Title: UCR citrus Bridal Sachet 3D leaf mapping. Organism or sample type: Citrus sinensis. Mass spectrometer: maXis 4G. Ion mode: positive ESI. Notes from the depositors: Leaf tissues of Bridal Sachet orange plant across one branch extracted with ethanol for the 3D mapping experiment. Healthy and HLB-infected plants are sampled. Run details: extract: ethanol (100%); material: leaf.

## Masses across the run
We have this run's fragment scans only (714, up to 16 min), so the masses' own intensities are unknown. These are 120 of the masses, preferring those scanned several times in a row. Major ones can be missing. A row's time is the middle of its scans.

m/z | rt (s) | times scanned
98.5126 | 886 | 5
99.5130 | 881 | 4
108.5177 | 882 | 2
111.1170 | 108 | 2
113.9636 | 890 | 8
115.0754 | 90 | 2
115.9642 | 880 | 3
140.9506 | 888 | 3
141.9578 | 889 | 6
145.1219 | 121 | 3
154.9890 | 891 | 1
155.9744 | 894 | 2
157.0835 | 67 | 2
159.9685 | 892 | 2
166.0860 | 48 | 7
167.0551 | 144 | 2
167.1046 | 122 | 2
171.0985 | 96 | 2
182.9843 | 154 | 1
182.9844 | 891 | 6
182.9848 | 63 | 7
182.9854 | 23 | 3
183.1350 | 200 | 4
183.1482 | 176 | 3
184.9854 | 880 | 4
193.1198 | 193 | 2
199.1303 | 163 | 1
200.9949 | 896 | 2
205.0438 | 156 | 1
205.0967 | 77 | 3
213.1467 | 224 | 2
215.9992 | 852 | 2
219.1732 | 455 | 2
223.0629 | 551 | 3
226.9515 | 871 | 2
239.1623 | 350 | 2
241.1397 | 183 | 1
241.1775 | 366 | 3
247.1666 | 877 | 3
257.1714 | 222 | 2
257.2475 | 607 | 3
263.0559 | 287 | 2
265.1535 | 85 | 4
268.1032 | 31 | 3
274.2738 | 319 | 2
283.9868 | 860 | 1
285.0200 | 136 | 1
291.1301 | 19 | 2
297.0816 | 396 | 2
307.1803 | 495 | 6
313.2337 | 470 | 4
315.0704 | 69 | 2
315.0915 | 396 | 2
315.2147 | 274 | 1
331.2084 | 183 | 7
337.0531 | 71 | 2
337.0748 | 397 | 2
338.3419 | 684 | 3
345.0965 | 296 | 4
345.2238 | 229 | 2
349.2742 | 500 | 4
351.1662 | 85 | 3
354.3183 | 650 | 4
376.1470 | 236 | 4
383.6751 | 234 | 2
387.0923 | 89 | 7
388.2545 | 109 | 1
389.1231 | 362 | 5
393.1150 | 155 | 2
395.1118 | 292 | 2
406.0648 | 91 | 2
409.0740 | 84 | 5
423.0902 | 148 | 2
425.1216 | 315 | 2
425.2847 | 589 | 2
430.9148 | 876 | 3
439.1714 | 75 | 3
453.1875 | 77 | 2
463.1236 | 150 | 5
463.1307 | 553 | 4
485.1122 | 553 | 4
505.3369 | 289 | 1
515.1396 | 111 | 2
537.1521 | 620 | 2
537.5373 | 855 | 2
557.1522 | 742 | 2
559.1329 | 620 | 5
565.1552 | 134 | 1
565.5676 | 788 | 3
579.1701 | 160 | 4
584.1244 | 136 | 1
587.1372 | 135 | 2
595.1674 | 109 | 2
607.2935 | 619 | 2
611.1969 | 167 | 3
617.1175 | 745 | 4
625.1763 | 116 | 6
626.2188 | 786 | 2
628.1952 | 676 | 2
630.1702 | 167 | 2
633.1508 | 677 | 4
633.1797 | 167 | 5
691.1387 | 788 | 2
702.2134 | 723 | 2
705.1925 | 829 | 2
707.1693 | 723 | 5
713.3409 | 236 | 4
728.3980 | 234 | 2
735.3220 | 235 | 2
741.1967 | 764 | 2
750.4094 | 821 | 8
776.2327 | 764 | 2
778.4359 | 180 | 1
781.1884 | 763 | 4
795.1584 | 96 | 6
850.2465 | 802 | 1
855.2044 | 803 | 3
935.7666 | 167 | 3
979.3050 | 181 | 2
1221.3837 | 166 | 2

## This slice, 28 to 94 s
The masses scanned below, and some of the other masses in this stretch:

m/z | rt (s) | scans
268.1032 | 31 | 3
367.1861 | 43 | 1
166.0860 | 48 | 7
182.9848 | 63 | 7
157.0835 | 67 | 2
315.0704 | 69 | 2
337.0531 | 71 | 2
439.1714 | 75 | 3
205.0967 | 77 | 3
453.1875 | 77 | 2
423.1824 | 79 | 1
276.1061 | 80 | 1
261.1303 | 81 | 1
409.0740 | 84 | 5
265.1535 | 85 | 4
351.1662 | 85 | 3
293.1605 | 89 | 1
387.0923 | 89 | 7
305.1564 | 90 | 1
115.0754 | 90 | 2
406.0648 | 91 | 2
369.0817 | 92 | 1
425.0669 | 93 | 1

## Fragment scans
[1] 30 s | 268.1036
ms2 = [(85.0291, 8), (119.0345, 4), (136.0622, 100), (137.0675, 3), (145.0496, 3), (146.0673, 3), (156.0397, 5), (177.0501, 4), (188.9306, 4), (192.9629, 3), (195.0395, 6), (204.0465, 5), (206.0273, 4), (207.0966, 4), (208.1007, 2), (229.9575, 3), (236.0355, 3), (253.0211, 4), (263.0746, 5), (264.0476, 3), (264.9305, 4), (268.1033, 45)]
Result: [M+H]+ of C10H13N5O4, probably Adenosine, Nc1ncnc2c1ncn2C1OC(CO)C(O)C1O.
Annotated peaks:
  85.0291 C4H5O2+
  136.0622 C5H6N5+ protonated adenine
  156.0397 C5H6N3O3+
  195.0395 C8H7N2O4+
  268.1033 precursor
Possible structures for C10H13N5O4 [M+H]+ (probability):
  Adenosine, Nc1ncnc2c1ncn2C1OC(CO)C(O)C1O, p=0.79
  something else, p=0.21

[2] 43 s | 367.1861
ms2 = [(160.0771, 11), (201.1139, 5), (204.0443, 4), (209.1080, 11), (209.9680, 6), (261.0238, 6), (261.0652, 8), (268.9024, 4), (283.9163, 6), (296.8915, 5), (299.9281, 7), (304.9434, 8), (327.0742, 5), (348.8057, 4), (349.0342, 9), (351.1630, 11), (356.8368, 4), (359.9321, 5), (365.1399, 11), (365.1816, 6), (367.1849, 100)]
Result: The ion is C18H27N2O6+. This scan alone may not settle the call.

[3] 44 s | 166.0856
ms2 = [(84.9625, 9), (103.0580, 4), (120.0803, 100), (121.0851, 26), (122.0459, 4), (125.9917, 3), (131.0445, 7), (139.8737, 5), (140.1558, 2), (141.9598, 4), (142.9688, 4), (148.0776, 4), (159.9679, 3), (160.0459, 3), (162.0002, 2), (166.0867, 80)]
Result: Phenylalanine, NC(Cc1ccccc1)C(=O)O; C9H11NO2, [M+H]+. No standard was run. Likely class: Carboxylic acids and derivatives. This scan alone may not settle the call.
Annotated peaks:
  120.0803 C8H10N+ phenylalanine immonium
  166.0867 precursor
Possible structures for C9H11NO2 [M+H]+ (probability):
  Phenylalanine, NC(Cc1ccccc1)C(=O)O, p=0.92
  something else, p=0.08

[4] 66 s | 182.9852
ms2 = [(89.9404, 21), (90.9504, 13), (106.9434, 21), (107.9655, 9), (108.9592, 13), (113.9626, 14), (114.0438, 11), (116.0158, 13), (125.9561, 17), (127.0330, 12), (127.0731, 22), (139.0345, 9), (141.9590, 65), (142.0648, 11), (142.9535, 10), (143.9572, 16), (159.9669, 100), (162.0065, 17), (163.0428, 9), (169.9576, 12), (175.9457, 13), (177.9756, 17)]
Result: Likely inorganic or metal-containing ion. This scan alone may not settle the call.

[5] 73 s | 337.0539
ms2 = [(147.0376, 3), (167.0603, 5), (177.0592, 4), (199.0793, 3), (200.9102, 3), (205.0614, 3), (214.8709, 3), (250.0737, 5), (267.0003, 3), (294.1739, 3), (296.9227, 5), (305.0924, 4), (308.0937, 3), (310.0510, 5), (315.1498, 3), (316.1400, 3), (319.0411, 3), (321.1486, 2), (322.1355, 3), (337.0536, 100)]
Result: The ion is C13H14NaO9+. This ion alone may not settle the call.

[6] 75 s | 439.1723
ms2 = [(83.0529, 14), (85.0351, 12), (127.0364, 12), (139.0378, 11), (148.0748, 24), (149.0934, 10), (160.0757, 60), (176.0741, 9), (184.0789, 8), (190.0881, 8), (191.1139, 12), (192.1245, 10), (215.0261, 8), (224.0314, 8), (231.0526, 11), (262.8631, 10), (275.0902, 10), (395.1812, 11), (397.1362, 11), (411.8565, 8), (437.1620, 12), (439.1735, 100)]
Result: C20H27N2O9+; most likely C20H26N2O9 as [M+H]+. No structure assigned. This scan alone may not settle the call.
Annotated peaks:
  139.0378 C7H7O3+
  148.0748 C9H10NO+
  160.0757 C10H10NO+
  275.0902 C15H15O5+
  395.1812 C19H27N2O7+
  439.1735 precursor
Possible structures for C20H26N2O9 [M+H]+ (probability):
  CNCCc1c[nH]c2ccc(OC3OC(COC(=O)CC(=O)O)C(O)C(O)C3O)cc12 (in silico), p=0.16
  something else, p=0.84

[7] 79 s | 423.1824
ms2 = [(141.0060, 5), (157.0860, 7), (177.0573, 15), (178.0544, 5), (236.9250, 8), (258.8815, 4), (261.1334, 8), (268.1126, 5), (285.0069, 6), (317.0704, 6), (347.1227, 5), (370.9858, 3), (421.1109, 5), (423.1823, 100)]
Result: The ion is C16H32NaO11+. This ion alone may not settle the call.

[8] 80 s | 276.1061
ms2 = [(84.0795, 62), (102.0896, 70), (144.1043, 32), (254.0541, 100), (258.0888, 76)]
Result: Ion formula probably C11H18NO7+. This scan alone may not settle the call.

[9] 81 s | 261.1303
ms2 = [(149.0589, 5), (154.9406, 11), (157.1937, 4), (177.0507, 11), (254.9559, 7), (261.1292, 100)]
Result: Ion formula probably C10H22NaO6+. This ion alone may not settle the call.

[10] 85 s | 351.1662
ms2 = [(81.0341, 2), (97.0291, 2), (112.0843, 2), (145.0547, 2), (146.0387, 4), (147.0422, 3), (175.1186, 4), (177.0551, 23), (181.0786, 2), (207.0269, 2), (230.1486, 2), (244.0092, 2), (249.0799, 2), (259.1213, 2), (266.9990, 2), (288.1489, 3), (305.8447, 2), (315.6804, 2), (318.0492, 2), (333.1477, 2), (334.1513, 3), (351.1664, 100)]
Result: C16H23N4O5+; most likely C16H22N4O5 as [M+H]+. No structure assigned. This scan alone may not settle the call.
Annotated peaks:
  81.0341 C5H5O+
  97.0291 C5H5O2+
  175.1186 C6H15N4O2+
  177.0551 C10H9O3+
  207.0269 C10H7O5+
  230.1486 C10H20N3O3+
  351.1664 precursor
Possible structures for C16H22N4O5 [M+H]+ (probability):
  COc1cc(C=CC(=O)NC(CCCNC(=N)N)C(=O)O)ccc1O (in silico), p=0.09
  COc1cc(C=CC(=O)OC(=O)C(N)CCCN=C(N)N)ccc1O, p=0.05
  something else, p=0.86

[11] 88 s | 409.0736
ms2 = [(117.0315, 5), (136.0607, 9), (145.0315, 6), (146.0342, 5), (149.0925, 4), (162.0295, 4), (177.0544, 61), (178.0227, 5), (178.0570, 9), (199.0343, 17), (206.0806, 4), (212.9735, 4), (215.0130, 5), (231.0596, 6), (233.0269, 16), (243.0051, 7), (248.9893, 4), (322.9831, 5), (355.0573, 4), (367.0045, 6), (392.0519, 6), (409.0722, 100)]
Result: Ion formula probably C16H18NaO11+.
Annotated peaks:
  117.0315 C6H6NaO+
  149.0925 C8H14NaO+
  177.0544 C10H9O3+
  199.0343 C10H8NaO3+
  409.0722 precursor
Possible structures for C16H18O11 [M+Na]+ (probability):
  O-Feruloylgalactaric acid, COc1cc(C=CC(=O)OC(C(=O)O)C(O)C(O)C(O)C(=O)O)ccc1O, p=0.15
  something else, p=0.85

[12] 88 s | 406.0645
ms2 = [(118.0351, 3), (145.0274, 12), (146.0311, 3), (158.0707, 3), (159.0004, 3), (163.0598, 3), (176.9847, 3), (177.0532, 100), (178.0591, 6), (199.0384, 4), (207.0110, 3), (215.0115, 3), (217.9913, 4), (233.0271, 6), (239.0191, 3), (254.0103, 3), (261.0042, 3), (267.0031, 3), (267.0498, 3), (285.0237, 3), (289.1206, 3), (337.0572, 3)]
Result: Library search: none. Formula candidates: C14H17ClN3O9+, score 0.14.

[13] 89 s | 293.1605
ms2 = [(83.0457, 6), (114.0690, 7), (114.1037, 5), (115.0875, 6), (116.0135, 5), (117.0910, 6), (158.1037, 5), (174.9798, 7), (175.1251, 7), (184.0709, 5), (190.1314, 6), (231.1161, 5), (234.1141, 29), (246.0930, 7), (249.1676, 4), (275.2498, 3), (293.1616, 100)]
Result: The ion is C14H21N4O3+. This scan alone may not settle the call.

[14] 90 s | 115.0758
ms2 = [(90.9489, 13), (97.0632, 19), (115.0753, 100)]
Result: C6H11O2+; most likely C6H10O2 as [M+H]+. No structure assigned.
Annotated peaks:
  97.0632 C6H9O+
  115.0753 precursor
Possible structures for C6H10O2 [M+H]+ (probability):
  Gamma-Caprolactone, CCC1CCC(=O)O1, p=0.14
  something else, p=0.86

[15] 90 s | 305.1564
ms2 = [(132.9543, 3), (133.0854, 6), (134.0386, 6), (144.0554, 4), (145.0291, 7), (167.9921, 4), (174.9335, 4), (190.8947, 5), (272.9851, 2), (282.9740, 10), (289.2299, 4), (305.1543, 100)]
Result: Ion formula probably C12H26NaO7+. This ion alone may not settle the call.

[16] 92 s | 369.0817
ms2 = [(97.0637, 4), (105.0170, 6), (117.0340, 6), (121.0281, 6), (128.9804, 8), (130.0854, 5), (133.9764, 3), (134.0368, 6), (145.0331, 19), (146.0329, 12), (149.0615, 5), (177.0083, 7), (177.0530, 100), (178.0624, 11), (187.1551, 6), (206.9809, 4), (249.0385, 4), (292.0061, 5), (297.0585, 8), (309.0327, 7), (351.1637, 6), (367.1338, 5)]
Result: C16H17O10+; most likely C16H16O10 as [M+H]+. No structure assigned. This scan alone may not settle the call.
Annotated peaks:
  105.0170 C3H5O4+
  117.0340 C8H5O+
  121.0281 C7H5O2+
  128.9804 C4HO5+
  177.0530 C10H9O3+
  249.0385 C12H9O6+
  297.0585 C13H13O8+

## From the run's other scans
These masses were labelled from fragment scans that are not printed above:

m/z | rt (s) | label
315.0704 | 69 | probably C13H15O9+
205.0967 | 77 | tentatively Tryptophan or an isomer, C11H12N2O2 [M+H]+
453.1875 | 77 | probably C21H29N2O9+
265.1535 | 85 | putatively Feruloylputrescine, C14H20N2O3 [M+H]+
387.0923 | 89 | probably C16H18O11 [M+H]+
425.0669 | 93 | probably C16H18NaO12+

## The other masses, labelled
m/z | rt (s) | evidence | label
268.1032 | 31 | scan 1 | likely Adenosine, C10H13N5O4 [M+H]+
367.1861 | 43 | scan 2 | probably C18H27N2O6+
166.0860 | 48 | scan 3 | likely Phenylalanine, C9H11NO2 [M+H]+
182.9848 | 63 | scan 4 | probably an inorganic or metal-containing ion
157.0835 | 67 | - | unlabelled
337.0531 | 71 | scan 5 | probably C13H14NaO9+
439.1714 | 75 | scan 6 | probably C20H26N2O9 [M+H]+
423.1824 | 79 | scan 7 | probably C16H32NaO11+
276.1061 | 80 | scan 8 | tentatively C11H18NO7+
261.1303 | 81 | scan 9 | tentatively C10H22NaO6+
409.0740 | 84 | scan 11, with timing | probably [M+Na]+ of the molecule that gives 387.0923 (C16H18O11)
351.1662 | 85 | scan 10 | probably C16H22N4O5 [M+H]+
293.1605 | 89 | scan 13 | probably C14H21N4O3+
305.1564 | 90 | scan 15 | tentatively C12H26NaO7+
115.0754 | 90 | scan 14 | probably C6H10O2 [M+H]+
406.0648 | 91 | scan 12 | unlabelled
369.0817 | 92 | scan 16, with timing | probably [M+H-H2O]+ of the molecule that gives 387.0923 (C16H18O11)

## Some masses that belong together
- At 89 s, 3 masses probably come from one molecule, C16H18O11: 387.0923 [M+H]+, 409.0740 [M+Na]+ and 369.0817 [M+H-H2O]+.